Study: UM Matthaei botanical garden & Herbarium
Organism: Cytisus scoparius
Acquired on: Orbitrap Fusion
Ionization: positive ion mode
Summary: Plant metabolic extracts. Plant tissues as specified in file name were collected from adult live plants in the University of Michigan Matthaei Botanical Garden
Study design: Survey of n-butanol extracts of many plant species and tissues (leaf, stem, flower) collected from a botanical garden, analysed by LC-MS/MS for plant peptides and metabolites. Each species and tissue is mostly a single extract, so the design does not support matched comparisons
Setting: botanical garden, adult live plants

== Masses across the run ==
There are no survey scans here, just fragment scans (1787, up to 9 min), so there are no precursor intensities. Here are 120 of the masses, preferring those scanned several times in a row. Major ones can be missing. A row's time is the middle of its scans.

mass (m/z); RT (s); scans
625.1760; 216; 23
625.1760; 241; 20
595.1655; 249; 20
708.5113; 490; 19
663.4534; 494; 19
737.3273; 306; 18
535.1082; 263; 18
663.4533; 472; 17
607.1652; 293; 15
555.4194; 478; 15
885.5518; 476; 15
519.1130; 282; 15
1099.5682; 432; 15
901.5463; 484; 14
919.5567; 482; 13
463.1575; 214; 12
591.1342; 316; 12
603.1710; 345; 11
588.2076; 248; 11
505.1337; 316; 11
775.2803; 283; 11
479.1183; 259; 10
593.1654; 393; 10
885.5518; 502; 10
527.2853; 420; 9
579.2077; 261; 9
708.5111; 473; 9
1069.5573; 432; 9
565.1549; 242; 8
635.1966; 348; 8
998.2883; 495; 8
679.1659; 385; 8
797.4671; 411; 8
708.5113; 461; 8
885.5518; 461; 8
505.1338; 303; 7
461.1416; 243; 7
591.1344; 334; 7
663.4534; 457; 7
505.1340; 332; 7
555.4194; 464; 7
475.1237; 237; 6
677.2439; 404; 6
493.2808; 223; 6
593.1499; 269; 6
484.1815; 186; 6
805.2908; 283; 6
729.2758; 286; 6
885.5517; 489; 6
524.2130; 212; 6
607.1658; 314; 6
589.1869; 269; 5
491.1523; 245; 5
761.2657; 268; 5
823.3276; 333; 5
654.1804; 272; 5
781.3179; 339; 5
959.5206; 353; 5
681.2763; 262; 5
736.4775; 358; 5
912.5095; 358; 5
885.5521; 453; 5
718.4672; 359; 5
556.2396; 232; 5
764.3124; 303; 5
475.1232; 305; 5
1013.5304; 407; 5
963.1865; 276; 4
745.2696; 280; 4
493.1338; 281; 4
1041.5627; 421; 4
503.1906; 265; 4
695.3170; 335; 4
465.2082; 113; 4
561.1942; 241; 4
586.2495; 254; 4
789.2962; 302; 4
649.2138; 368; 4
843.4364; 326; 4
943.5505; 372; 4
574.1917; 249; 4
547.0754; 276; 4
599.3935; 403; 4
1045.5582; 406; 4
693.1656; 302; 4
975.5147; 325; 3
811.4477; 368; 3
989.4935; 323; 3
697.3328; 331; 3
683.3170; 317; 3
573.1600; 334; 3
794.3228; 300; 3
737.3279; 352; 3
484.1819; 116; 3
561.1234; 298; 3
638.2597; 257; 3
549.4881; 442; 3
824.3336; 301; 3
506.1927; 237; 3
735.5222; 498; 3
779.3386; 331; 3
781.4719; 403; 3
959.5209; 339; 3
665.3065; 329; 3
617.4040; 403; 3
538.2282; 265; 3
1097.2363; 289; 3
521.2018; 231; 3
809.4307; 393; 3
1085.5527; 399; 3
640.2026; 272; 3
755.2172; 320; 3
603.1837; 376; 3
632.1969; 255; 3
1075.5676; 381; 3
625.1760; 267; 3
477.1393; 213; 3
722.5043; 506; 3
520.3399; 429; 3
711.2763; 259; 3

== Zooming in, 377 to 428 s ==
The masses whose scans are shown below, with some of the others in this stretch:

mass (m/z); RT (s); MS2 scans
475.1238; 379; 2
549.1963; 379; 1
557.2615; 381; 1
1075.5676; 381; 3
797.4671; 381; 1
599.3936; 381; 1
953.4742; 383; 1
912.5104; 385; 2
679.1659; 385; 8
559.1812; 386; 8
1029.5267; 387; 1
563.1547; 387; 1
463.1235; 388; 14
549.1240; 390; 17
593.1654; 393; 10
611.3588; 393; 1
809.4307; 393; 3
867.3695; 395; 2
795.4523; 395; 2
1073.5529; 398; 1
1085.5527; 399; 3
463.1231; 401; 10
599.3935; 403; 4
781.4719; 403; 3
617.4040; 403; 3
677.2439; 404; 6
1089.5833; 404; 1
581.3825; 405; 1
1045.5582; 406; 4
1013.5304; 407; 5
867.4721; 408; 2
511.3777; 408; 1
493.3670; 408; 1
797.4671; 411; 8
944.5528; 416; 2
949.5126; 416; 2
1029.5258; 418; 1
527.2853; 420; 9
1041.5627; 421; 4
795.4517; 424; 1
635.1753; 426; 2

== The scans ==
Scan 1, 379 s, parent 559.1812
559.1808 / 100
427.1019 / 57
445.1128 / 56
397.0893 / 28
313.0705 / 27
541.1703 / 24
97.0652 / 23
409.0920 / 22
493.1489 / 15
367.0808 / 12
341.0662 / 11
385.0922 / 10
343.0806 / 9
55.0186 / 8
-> C28H31O12+; most likely C28H30O12 as [M+H]+. No structure assigned.
Assigned peaks:
55.0186: C3H3O+
97.0652: C6H9O+
313.0705: C17H13O6+
341.0662: C18H13O7+
343.0806: C18H15O7+
367.0808: C20H15O7+ (loss of C8H16O5)
385.0922: C20H17O8+ (loss of C8H14O4)
409.0920: C22H17O8+ (loss of C6H14O4)
427.1019: C22H19O9+ (loss of C6H12O3)
445.1128: C22H21O10+ (loss of C6H10O2)
493.1489: C27H25O9+
541.1703: C28H29O11+ (loss of H2O)
559.1808: C28H31O12+ (precursor)

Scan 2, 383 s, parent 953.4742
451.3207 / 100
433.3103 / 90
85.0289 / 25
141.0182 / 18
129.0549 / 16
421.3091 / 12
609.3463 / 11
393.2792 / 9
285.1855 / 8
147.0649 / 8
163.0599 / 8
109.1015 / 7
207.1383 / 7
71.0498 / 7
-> C48H73O19+; most likely C48H72O19 as [M+H]+. No structure assigned.
Assigned peaks:
71.0498: C4H7O+
85.0289: C4H5O2+
109.1015: C8H13+
129.0549: C6H9O3+
141.0182: C6H5O4+
147.0649: C6H11O4+
163.0599: C6H11O5+
207.1383: C13H19O2+
285.1855: C19H25O2+
393.2792: C27H37O2+
421.3091: C29H41O2+
433.3103: C30H41O2+
451.3207: C30H43O3+
609.3463: C29H53O13+

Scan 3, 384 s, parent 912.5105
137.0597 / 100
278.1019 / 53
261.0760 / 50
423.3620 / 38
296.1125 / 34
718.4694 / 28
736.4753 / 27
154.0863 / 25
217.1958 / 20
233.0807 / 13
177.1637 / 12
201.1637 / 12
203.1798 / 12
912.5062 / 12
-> Small ions: 154.0863 C8H12NO2+.

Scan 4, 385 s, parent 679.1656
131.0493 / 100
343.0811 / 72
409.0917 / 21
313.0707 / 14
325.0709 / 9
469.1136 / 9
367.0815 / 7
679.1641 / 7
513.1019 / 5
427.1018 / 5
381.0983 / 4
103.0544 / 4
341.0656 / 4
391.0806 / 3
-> C34H31O15+; most likely C34H30O15 as [M+H]+. No structure assigned.
Assigned peaks:
131.0493: C9H7O+
313.0707: C17H13O6+
325.0709: C18H13O6+
343.0811: C18H15O7+
367.0815: C20H15O7+
409.0917: C22H17O8+
427.1018: C22H19O9+
469.1136: C24H21O10+
513.1019: C25H21O12+ (loss of C9H10O3)
679.1641: C34H31O15+ (precursor)

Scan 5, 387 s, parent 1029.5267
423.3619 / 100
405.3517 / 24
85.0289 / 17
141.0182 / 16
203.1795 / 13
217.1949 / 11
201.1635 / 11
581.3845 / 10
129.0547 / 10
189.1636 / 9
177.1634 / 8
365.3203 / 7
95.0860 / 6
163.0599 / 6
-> [M+H]+ of C51H80O21; probably Pisumsaponin I, CC1OC(OC2C(OC3C(OC4CCC5(C)C(CCC6(C)C5CC=C5C7CC(C)(C)CC(OC(=O)CC(=O)O)C7(C)CCC56C)C4(C)CO)OC(C(=O)O)C(O)C3O)OC(CO)C(O)C2O)C(O)C(O)C1O or a near isomer. Class: Prenol lipids.
Ranked candidates for C51H80O21 [M+H]+:
8% Pisumsaponin I, CC1OC(OC2C(OC3C(OC4CCC5(C)C(CCC6(C)C5CC=C5C7CC(C)(C)CC(OC(=O)CC(=O)O)C7(C)CCC56C)C4(C)CO)OC(C(=O)O)C(O)C3O)OC(CO)C(O)C2O)C(O)C(O)C1O
6% 3-(4'O-Malonyl)Rha(1-2)Gal(1-2)GluA-Soyasaponenol B( NMR), CC1OC(OC2C(OC3C(OC4CCC5(C)C(CCC6(C)C5CC=C5C7CC(C)(C)CC(O)C7(C)CCC56C)C4(C)CO)OC(C(=O)O)C(O)C3O)OC(CO)C(O)C2O)C(O)C(O)C1OC(=O)CC(=O)O
86% something else
Assigned peaks:
85.0289: C4H5O2+
95.0860: C7H11+
129.0547: C6H9O3+
141.0182: C6H5O4+
163.0599: C6H11O5+
177.1634: C13H21+
189.1636: C14H21+
201.1635: C15H21+
203.1795: C15H23+
217.1949: C16H25+
365.3203: C27H41+
405.3517: C30H45+
423.3619: C30H47O+
581.3845: C36H53O6+

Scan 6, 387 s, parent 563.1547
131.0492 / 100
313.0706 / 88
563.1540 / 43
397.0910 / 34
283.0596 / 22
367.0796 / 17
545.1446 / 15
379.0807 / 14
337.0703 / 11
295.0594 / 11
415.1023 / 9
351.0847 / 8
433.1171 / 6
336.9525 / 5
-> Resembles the [M+H]+ spectrum of Vitexin 2''-O-p-coumarate (O=C(C=Cc1ccc(O)cc1)OC1C(c2c(O)cc(O)c3c(=O)cc(-c4ccc(O)cc4)oc23)OC(CO)C(O)C1O, m/z 579.1497); the precursor differs by -O. That gives C30H26O11 ([M+H]+). Most simply one oxygen fewer (a deoxy form), position undetermined. The scaffold is a hypothesis.
Assigned peaks:
131.0492: C9H7O+
283.0596: C16H11O5+
295.0594: C17H11O5+
313.0706: C17H13O6+
337.0703: C19H13O6+
351.0847: C20H15O6+
367.0796: C20H15O7+ (loss of C10H12O4)
379.0807: C21H15O7+ (loss of C9H12O4)
397.0910: C21H17O8+ (loss of C9H10O3)
415.1023: C21H19O9+ (loss of C9H8O2)
563.1540: C30H27O11+ (precursor)

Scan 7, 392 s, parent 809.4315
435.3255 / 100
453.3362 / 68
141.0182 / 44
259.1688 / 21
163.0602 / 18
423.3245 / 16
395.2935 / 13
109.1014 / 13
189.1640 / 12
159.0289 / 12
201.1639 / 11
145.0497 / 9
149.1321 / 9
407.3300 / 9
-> C42H65O15+; most likely C42H64O15 as [M+H]+. No structure assigned.
Ranked candidates for C42H64O15 [M+H]+:
23% CC12CC(OC1=O)C1(C)CCC3(C)C(=CCC4C5(C)CCC(OC6OC(C(=O)O)C(O)C(O)C6OC6OC(CO)C(O)C(O)C6O)C(C)(CO)C5CCC43C)C1C2
77% something else
Assigned peaks:
109.1014: C8H13+
141.0182: C6H5O4+
145.0497: C6H9O4+
149.1321: C11H17+
159.0289: C6H7O5+
163.0602: C6H11O5+
189.1640: C14H21+
201.1639: C15H21+
259.1688: C17H23O2+
395.2935: C27H39O2+
407.3300: C29H43O+
423.3245: C29H43O2+
435.3255: C30H43O2+
453.3362: C30H45O3+

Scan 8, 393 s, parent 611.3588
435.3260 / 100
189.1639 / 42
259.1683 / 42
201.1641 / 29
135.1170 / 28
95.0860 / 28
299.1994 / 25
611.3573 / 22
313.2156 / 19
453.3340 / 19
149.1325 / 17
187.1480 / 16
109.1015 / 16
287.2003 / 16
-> The ion is C36H51O8+.
Assigned peaks:
95.0860: C7H11+
109.1015: C8H13+
135.1170: C10H15+
149.1325: C11H17+
187.1480: C14H19+
189.1639: C14H21+
201.1641: C15H21+
259.1683: C17H23O2+
287.2003: C19H27O2+
299.1994: C20H27O2+
313.2156: C21H29O2+
435.3260: C30H43O2+ (loss of C6H8O6)
611.3573: C36H51O8+ (precursor)

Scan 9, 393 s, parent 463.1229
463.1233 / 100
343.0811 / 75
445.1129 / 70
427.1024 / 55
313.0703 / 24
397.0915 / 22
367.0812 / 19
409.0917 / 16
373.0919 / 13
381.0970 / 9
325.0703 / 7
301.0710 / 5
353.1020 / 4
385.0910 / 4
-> The ion is C22H23O11+. Class: Flavonoids.
Assigned peaks:
301.0710: C16H13O6+ (loss of C6H10O5)
313.0703: C17H13O6+ (loss of C5H10O5)
325.0703: C18H13O6+ (loss of C4H10O5)
343.0811: C18H15O7+ (loss of C4H8O4)
353.1020: C20H17O6+ (loss of C2H6O5)
367.0812: C20H15O7+
373.0919: C19H17O8+ (loss of C3H6O3)
381.0970: C21H17O7+
385.0910: C20H17O8+ (loss of C2H6O3)
397.0915: C21H17O8+
409.0917: C22H17O8+ (loss of 3 H2O)
427.1024: C22H19O9+ (loss of 2 H2O)
445.1129: C22H21O10+ (loss of H2O)
463.1233: C22H23O11+ (precursor)

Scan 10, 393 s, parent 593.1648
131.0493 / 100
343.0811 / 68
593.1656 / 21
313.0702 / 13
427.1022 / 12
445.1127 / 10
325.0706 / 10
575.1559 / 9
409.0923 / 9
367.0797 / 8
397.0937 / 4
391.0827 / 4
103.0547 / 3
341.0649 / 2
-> C31H29O12+; most likely C31H28O12 as [M+H]+. No structure assigned. Class: Flavonoids.
Assigned peaks:
131.0493: C9H7O+
313.0702: C17H13O6+
325.0706: C18H13O6+
343.0811: C18H15O7+
367.0797: C20H15O7+
397.0937: C21H17O8+ (loss of C10H12O4)
409.0923: C22H17O8+ (loss of C9H12O4)
427.1022: C22H19O9+ (loss of C9H10O3)
445.1127: C22H21O10+ (loss of C9H8O2)
575.1559: C31H27O11+ (loss of H2O)
593.1656: C31H29O12+ (precursor)

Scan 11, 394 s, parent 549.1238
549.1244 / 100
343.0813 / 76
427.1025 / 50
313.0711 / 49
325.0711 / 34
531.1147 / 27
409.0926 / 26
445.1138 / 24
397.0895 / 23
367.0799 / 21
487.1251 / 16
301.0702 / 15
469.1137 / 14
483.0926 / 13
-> C25H25O14+; most likely C25H24O14 as [M+H]+. No structure assigned.
Assigned peaks:
301.0702: C16H13O6+
313.0711: C17H13O6+
325.0711: C18H13O6+
343.0813: C18H15O7+
367.0799: C20H15O7+ (loss of C5H10O7)
409.0926: C22H17O8+ (loss of C3H8O6)
427.1025: C22H19O9+ (loss of C3H6O5)
445.1138: C22H21O10+ (loss of C3H4O4)
469.1137: C24H21O10+ (loss of CH4O4)
483.0926: C24H19O11+
487.1251: C24H23O11+ (loss of CH2O3)
531.1147: C25H23O13+ (loss of H2O)
549.1244: C25H25O14+ (precursor)

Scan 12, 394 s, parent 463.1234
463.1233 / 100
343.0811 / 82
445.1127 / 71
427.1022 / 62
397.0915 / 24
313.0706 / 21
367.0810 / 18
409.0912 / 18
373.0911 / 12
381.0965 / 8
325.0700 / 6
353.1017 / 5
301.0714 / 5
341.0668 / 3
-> The ion is C22H23O11+.
Assigned peaks:
301.0714: C16H13O6+ (loss of C6H10O5)
313.0706: C17H13O6+ (loss of C5H10O5)
325.0700: C18H13O6+ (loss of C4H10O5)
343.0811: C18H15O7+ (loss of C4H8O4)
353.1017: C20H17O6+ (loss of C2H6O5)
367.0810: C20H15O7+
373.0911: C19H17O8+ (loss of C3H6O3)
381.0965: C21H17O7+
397.0915: C21H17O8+
409.0912: C22H17O8+ (loss of 3 H2O)
427.1022: C22H19O9+ (loss of 2 H2O)
445.1127: C22H21O10+ (loss of H2O)
463.1233: C22H23O11+ (precursor)

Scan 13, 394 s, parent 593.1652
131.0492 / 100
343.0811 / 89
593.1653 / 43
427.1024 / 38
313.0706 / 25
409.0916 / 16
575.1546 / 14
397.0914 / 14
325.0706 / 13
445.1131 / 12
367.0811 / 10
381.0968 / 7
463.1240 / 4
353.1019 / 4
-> C31H29O12+; most likely C31H28O12 as [M+H]+. No structure assigned.
Assigned peaks:
131.0492: C9H7O+
313.0706: C17H13O6+
325.0706: C18H13O6+
343.0811: C18H15O7+
353.1019: C20H17O6+
367.0811: C20H15O7+
381.0968: C21H17O7+
397.0914: C21H17O8+ (loss of C10H12O4)
409.0916: C22H17O8+ (loss of C9H12O4)
427.1024: C22H19O9+ (loss of C9H10O3)
445.1131: C22H21O10+ (loss of C9H8O2)
463.1240: C22H23O11+ (loss of C9H6O)
575.1546: C31H27O11+ (loss of H2O)
593.1653: C31H29O12+ (precursor)

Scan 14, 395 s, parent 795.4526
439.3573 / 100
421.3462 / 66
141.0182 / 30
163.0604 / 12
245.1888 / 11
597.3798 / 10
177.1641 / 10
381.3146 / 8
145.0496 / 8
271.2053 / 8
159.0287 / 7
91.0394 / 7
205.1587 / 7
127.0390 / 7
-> C42H67O14+; most likely C42H66O14 as [M+H]+. No structure assigned.
Ranked candidates for C42H66O14 [M+H]+:
11% CC1(C)CC(=O)C2(C)CCC3(C)C(=CCC4C5(C)CCC(OC6OC(C(=O)O)C(O)C(O)C6OC6OC(CO)C(O)C(O)C6O)C(C)(CO)C5CCC43C)C2C1
89% something else
Assigned peaks:
91.0394: C3H7O3+
127.0390: C6H7O3+
141.0182: C6H5O4+
145.0496: C6H9O4+
159.0287: C6H7O5+
163.0604: C6H11O5+
177.1641: C13H21+
205.1587: C14H21O+
271.2053: C19H27O+
381.3146: C27H41O+
421.3462: C30H45O+
439.3573: C30H47O2+
597.3798: C36H53O7+ (loss of C6H14O7)

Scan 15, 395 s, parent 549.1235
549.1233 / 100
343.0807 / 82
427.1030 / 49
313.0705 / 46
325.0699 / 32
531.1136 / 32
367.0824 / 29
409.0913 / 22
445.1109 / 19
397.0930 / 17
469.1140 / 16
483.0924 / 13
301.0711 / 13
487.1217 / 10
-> C25H25O14+; most likely C25H24O14 as [M+H]+. No structure assigned.
Assigned peaks:
301.0711: C16H13O6+
313.0705: C17H13O6+
325.0699: C18H13O6+
343.0807: C18H15O7+
367.0824: C20H15O7+ (loss of C5H10O7)
397.0930: C21H17O8+ (loss of C4H8O6)
409.0913: C22H17O8+ (loss of C3H8O6)
427.1030: C22H19O9+ (loss of C3H6O5)
445.1109: C22H21O10+ (loss of C3H4O4)
469.1140: C24H21O10+ (loss of CH4O4)
483.0924: C24H19O11+
487.1217: C24H23O11+ (loss of CH2O3)
531.1136: C25H23O13+ (loss of H2O)
549.1233: C25H25O14+ (precursor)

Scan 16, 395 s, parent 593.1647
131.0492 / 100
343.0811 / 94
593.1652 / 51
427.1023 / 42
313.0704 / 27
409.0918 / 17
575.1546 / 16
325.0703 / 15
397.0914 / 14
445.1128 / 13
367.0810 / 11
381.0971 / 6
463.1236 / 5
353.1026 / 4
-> C31H29O12+; most likely C31H28O12 as [M+H]+. No structure assigned.
Assigned peaks:
131.0492: C9H7O+
313.0704: C17H13O6+
325.0703: C18H13O6+
343.0811: C18H15O7+
353.1026: C20H17O6+
367.0810: C20H15O7+
381.0971: C21H17O7+
397.0914: C21H17O8+ (loss of C10H12O4)
409.0918: C22H17O8+ (loss of C9H12O4)
427.1023: C22H19O9+ (loss of C9H10O3)
445.1128: C22H21O10+ (loss of C9H8O2)
463.1236: C22H23O11+ (loss of C9H6O)
575.1546: C31H27O11+ (loss of H2O)
593.1652: C31H29O12+ (precursor)

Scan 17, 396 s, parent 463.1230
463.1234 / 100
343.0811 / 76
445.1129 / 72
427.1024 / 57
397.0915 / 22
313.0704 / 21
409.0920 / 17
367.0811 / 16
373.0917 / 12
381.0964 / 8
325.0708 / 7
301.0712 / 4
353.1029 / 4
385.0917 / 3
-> The ion is C22H23O11+.
Assigned peaks:
301.0712: C16H13O6+ (loss of C6H10O5)
313.0704: C17H13O6+ (loss of C5H10O5)
325.0708: C18H13O6+ (loss of C4H10O5)
343.0811: C18H15O7+ (loss of C4H8O4)
353.1029: C20H17O6+ (loss of C2H6O5)
367.0811: C20H15O7+
373.0917: C19H17O8+ (loss of C3H6O3)
381.0964: C21H17O7+
397.0915: C21H17O8+
409.0920: C22H17O8+ (loss of 3 H2O)
427.1024: C22H19O9+ (loss of 2 H2O)
445.1129: C22H21O10+ (loss of H2O)
463.1234: C22H23O11+ (precursor)

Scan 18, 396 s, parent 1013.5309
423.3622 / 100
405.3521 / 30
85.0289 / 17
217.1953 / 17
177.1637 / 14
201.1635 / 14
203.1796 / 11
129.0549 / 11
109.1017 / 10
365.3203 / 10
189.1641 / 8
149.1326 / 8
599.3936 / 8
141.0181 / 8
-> The ion is C51H81O20+.
Ranked candidates for C51H80O20 [M+H]+:
19% CC1OC(OC2C(OC3C(OC4CCC5(C)C(CCC6(C)C5CC=C5C7CC(C)(C)CC(OC=CC(=O)O)C7(C)CCC56C)C4(C)CO)OC(C(=O)O)C(O)C3O)OC(CO)C(O)C2O)C(O)C(O)C1O
81% something else
Assigned peaks:
85.0289: C4H5O2+
109.1017: C8H13+
129.0549: C6H9O3+
141.0181: C6H5O4+
149.1326: C11H17+
177.1637: C13H21+
189.1641: C14H21+
201.1635: C15H21+
203.1796: C15H23+
217.1953: C16H25+
365.3203: C27H41+
405.3521: C30H45+
423.3622: C30H47O+
599.3936: C36H55O7+

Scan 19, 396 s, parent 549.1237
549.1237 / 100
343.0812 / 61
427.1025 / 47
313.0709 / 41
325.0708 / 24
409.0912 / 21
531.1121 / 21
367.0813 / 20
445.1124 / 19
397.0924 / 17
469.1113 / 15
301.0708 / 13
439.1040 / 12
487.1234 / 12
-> C25H25O14+; most likely C25H24O14 as [M+H]+. No structure assigned.
Assigned peaks:
301.0708: C16H13O6+
313.0709: C17H13O6+
325.0708: C18H13O6+
343.0812: C18H15O7+
367.0813: C20H15O7+ (loss of C5H10O7)
397.0924: C21H17O8+ (loss of C4H8O6)
409.0912: C22H17O8+ (loss of C3H8O6)
427.1025: C22H19O9+ (loss of C3H6O5)
439.1040: C23H19O9+ (loss of C2H6O5)
445.1124: C22H21O10+ (loss of C3H4O4)
469.1113: C24H21O10+ (loss of CH4O4)
487.1234: C24H23O11+ (loss of CH2O3)
531.1121: C25H23O13+ (loss of H2O)
549.1237: C25H25O14+ (precursor)

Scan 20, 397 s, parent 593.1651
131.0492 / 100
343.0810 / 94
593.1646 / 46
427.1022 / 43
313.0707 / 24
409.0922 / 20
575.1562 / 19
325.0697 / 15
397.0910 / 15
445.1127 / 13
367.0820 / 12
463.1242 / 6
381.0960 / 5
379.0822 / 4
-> The ion is C31H29O12+.
Assigned peaks:
131.0492: C9H7O+
313.0707: C17H13O6+
325.0697: C18H13O6+
343.0810: C18H15O7+
367.0820: C20H15O7+
379.0822: C21H15O7+
381.0960: C21H17O7+
397.0910: C21H17O8+ (loss of C10H12O4)
409.0922: C22H17O8+ (loss of C9H12O4)
427.1022: C22H19O9+ (loss of C9H10O3)
445.1127: C22H21O10+ (loss of C9H8O2)
463.1242: C22H23O11+ (loss of C9H6O)
575.1562: C31H27O11+ (loss of H2O)
593.1646: C31H29O12+ (precursor)

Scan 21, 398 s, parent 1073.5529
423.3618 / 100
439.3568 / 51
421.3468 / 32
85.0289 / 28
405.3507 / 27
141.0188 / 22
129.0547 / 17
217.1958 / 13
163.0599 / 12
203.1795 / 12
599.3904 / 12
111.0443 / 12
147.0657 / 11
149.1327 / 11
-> Tentatively CC1OC(OC2C(O)COC(OC3C(OC4CCC5(C)C(CCC6(C)C5CC=C5C7CC(C)(C)CCC7(C(=O)OC7OC(CO)C(O)C(O)C7O)CCC56C)C4(C)C)OC(C(=O)O)C(O)C3O)C2O)C(O)C(O)C1O or a related isomer (C53H84O22, [M+H]+).
Assigned peaks:
85.0289: C4H5O2+
111.0443: C6H7O2+
129.0547: C6H9O3+
141.0188: C6H5O4+
147.0657: C6H11O4+
149.1327: C11H17+
163.0599: C6H11O5+
203.1795: C15H23+
217.1958: C16H25+
405.3507: C30H45+
421.3468: C30H45O+
423.3618: C30H47O+
439.3568: C30H47O2+

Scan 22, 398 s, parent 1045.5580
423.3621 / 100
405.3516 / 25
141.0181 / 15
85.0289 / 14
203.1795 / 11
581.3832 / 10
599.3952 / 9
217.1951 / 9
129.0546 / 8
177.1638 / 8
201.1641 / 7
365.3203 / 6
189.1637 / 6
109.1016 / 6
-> C52H85O21+; most likely C52H84O21 as [M+H]+. No structure assigned.
Assigned peaks:
85.0289: C4H5O2+
109.1016: C8H13+
129.0546: C6H9O3+
141.0181: C6H5O4+
177.1638: C13H21+
189.1637: C14H21+
201.1641: C15H21+
203.1795: C15H23+
217.1951: C16H25+
365.3203: C27H41+
405.3516: C30H45+
423.3621: C30H47O+
581.3832: C36H53O6+
599.3952: C36H55O7+

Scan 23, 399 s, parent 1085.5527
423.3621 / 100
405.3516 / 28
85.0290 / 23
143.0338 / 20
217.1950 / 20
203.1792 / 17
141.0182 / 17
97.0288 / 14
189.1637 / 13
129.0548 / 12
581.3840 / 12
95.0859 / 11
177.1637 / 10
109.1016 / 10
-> C54H85O22+; most likely C54H84O22 as [M+H]+. No structure assigned.
Assigned peaks:
85.0290: C4H5O2+
95.0859: C7H11+
97.0288: C5H5O2+
109.1016: C8H13+
129.0548: C6H9O3+
141.0182: C6H5O4+
143.0338: C6H7O4+
177.1637: C13H21+
189.1637: C14H21+
203.1792: C15H23+
217.1950: C16H25+
405.3516: C30H45+
423.3621: C30H47O+

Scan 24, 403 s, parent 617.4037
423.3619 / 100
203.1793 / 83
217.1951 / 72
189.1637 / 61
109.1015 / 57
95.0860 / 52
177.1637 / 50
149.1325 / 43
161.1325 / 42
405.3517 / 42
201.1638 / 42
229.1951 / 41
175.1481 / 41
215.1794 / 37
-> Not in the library, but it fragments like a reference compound (CC(=O)OCC1(C)C(OC(C)=O)CCC2(C)CC3CCC4C(=CC(=O)C5C(C)(C)C(OC(C)=O)CCC45C)CC3(C)CC21) offset by +18.0106 = +H2O. That gives C36H57O8+. Likely change: water added: a hydrated form, or a less dehydrated ion of the same compound. The scaffold is a hypothesis.
Assigned peaks:
95.0860: C7H11+
109.1015: C8H13+
149.1325: C11H17+
161.1325: C12H17+
175.1481: C13H19+
177.1637: C13H21+
189.1637: C14H21+
201.1638: C15H21+
203.1793: C15H23+
215.1794: C16H23+
217.1951: C16H25+
229.1951: C17H25+
405.3517: C30H45+
423.3619: C30H47O+ (loss of C6H10O7)

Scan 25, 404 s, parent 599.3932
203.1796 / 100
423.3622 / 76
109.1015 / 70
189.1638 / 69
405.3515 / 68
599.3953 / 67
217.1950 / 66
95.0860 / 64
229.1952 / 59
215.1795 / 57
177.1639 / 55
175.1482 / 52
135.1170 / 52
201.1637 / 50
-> The ion is C36H55O7+.
Assigned peaks:
95.0860: C7H11+
109.1015: C8H13+
135.1170: C10H15+
175.1482: C13H19+
177.1639: C13H21+
189.1638: C14H21+
201.1637: C15H21+
203.1796: C15H23+
215.1795: C16H23+
217.1950: C16H25+
229.1952: C17H25+
405.3515: C30H45+ (loss of C6H10O7)
423.3622: C30H47O+ (loss of C6H8O6)
599.3953: C36H55O7+ (precursor)

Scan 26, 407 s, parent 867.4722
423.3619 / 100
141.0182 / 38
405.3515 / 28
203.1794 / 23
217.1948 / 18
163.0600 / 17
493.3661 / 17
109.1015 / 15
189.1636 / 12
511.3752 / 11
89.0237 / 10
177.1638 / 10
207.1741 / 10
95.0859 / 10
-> The ion is C45H71O16+.
Assigned peaks:
89.0237: C3H5O3+
95.0859: C7H11+
109.1015: C8H13+
141.0182: C6H5O4+
163.0600: C6H11O5+
177.1638: C13H21+
189.1636: C14H21+
203.1794: C15H23+
207.1741: C14H23O+
217.1948: C16H25+
405.3515: C30H45+
423.3619: C30H47O+
493.3661: C33H49O3+

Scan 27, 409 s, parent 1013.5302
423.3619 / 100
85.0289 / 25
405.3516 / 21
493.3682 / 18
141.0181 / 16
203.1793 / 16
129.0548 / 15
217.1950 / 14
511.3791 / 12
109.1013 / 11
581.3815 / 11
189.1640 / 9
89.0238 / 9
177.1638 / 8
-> The ion is C51H81O20+.
Ranked candidates for C51H80O20 [M+H]+:
20% CC1OC(OC2C(OC3C(OC4CCC5(C)C(CCC6(C)C5CC=C5C7CC(C)(C)CC(OC=CC(=O)O)C7(C)CCC56C)C4(C)CO)OC(C(=O)O)C(O)C3O)OC(CO)C(O)C2O)C(O)C(O)C1O
80% something else
Assigned peaks:
85.0289: C4H5O2+
89.0238: C3H5O3+
109.1013: C8H13+
129.0548: C6H9O3+
141.0181: C6H5O4+
177.1638: C13H21+
189.1640: C14H21+
203.1793: C15H23+
217.1950: C16H25+
405.3516: C30H45+
423.3619: C30H47O+
493.3682: C33H49O3+
511.3791: C33H51O4+
581.3815: C36H53O6+

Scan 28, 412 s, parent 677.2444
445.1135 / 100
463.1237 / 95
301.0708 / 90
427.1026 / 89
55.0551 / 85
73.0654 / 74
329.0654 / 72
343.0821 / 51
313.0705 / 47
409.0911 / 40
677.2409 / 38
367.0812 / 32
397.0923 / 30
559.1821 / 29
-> C33H41O15+; most likely C33H40O15 as [M+H]+. No structure assigned.
Assigned peaks:
55.0551: C4H7+
73.0654: C4H9O+
301.0708: C16H13O6+
313.0705: C17H13O6+
329.0654: C17H13O7+
343.0821: C18H15O7+
367.0812: C20H15O7+
397.0923: C21H17O8+
409.0911: C22H17O8+
427.1026: C22H19O9+
445.1135: C22H21O10+
463.1237: C22H23O11+
559.1821: C28H31O12+ (loss of C5H10O3)
677.2409: C33H41O15+ (precursor)

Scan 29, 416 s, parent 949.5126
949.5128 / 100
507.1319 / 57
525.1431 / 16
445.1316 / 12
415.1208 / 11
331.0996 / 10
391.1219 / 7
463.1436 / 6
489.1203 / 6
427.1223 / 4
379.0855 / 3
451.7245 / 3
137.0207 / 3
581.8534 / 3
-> [M+Na]+ of C48H78O17; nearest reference CC1OC(OC2C(OC3C(OC4CCC5(C)C(CCC6(C)C5CC=C5C7CC(C)(C)CC(O)C7(C)CCC56C)C4(C)C)OC(C(=O)O)C(O)C3O)OC(CO)C(O)C2O)C(O)C(O)C1O, or a close isomer.
Assigned peaks:
137.0207: C5H6NaO3+
331.0996: C12H20NaO9+
415.1208: C16H24NaO11+
445.1316: C17H26NaO12+
507.1319: C18H28NaO15+
949.5128: C48H78NaO17+ (precursor)

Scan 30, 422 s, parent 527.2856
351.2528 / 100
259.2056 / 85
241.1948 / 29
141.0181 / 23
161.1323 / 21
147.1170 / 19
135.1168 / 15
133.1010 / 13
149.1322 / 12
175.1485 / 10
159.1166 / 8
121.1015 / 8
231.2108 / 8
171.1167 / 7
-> The ion is C27H43O10+.
Assigned peaks:
121.1015: C9H13+
133.1010: C10H13+
135.1168: C10H15+
141.0181: C6H5O4+
147.1170: C11H15+
149.1322: C11H17+
159.1166: C12H15+
161.1323: C12H17+
171.1167: C13H15+
175.1485: C13H19+
231.2108: C17H27+
241.1948: C18H25+
259.2056: C18H27O+
351.2528: C21H35O4+ (loss of C6H8O6)

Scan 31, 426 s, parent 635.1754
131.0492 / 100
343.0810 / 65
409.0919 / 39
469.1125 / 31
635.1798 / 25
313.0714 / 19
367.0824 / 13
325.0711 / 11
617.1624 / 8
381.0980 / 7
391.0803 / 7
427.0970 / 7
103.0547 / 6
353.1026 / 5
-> C33H31O13+; most likely C33H30O13 as [M+H]+. No structure assigned.
Assigned peaks:
103.0547: C8H7+
131.0492: C9H7O+
313.0714: C17H13O6+
325.0711: C18H13O6+
343.0810: C18H15O7+
353.1026: C20H17O6+
367.0824: C20H15O7+
381.0980: C21H17O7+
391.0803: C22H15O7+
409.0919: C22H17O8+
469.1125: C24H21O10+ (loss of C9H10O3)
635.1798: C33H31O13+ (precursor)

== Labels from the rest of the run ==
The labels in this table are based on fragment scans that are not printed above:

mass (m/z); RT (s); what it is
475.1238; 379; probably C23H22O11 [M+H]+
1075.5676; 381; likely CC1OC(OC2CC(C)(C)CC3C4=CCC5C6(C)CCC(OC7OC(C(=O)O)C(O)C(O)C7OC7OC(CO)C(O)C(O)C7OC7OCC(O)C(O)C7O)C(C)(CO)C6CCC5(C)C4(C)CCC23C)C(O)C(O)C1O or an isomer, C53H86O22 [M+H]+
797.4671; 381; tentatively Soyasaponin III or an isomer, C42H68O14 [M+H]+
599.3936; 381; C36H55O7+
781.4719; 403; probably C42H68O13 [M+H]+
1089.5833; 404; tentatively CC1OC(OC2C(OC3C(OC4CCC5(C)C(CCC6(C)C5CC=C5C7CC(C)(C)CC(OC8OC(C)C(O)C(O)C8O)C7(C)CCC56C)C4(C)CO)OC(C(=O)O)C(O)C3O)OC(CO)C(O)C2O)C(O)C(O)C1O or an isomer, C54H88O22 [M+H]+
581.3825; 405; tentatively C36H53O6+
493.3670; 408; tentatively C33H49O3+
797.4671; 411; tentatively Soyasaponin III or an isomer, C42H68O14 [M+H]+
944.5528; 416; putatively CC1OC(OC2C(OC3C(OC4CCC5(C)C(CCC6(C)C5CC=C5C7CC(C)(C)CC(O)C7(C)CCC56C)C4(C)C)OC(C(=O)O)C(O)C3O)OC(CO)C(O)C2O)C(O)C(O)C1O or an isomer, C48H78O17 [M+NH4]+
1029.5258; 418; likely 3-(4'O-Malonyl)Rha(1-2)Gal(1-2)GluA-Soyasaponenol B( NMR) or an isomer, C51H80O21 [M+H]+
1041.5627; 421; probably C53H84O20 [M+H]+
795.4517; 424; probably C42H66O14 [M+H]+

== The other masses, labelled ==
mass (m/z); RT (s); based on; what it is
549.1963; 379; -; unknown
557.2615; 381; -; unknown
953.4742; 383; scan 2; probably C48H72O19 [M+H]+
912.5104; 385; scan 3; unknown
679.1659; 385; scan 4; probably C34H30O15 [M+H]+
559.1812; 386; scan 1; probably C28H30O12 [M+H]+
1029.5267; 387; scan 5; likely Pisumsaponin I or an isomer, C51H80O21 [M+H]+
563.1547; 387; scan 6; probably C30H26O11 [M+H]+
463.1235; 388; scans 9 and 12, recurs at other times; C22H23O11+ (perhaps background, or a peak's tail)
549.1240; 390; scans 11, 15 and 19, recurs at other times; probably C25H24O14 [M+H]+ (perhaps background, or a peak's tail)
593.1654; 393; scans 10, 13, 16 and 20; probably C31H28O12 [M+H]+
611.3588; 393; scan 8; C36H51O8+
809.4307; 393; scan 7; probably C42H64O15 [M+H]+
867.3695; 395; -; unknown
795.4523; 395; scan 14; probably C42H66O14 [M+H]+
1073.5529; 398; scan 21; tentatively CC1OC(OC2C(O)COC(OC3C(OC4CCC5(C)C(CCC6(C)C5CC=C5C7CC(C)(C)CCC7(C(=O)OC7OC(CO)C(O)C(O)C7O)CCC56C)C4(C)C)OC(C(=O)O)C(O)C3O)C2O)C(O)C(O)C1O or an isomer, C53H84O22 [M+H]+
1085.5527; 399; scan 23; probably C54H84O22 [M+H]+
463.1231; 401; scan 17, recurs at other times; C22H23O11+ (perhaps background, or a peak's tail)
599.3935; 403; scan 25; C36H55O7+
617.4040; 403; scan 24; C36H57O8+
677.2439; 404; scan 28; probably C33H40O15 [M+H]+
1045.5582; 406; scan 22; probably C52H84O21 [M+H]+
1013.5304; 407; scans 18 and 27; C51H81O20+
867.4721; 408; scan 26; C45H71O16+
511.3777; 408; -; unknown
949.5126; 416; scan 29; tentatively CC1OC(OC2C(OC3C(OC4CCC5(C)C(CCC6(C)C5CC=C5C7CC(C)(C)CC(O)C7(C)CCC56C)C4(C)C)OC(C(=O)O)C(O)C3O)OC(CO)C(O)C2O)C(O)C(O)C1O or an isomer, C48H78O17 [M+Na]+
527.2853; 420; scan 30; C27H43O10+
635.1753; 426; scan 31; probably C33H30O13 [M+H]+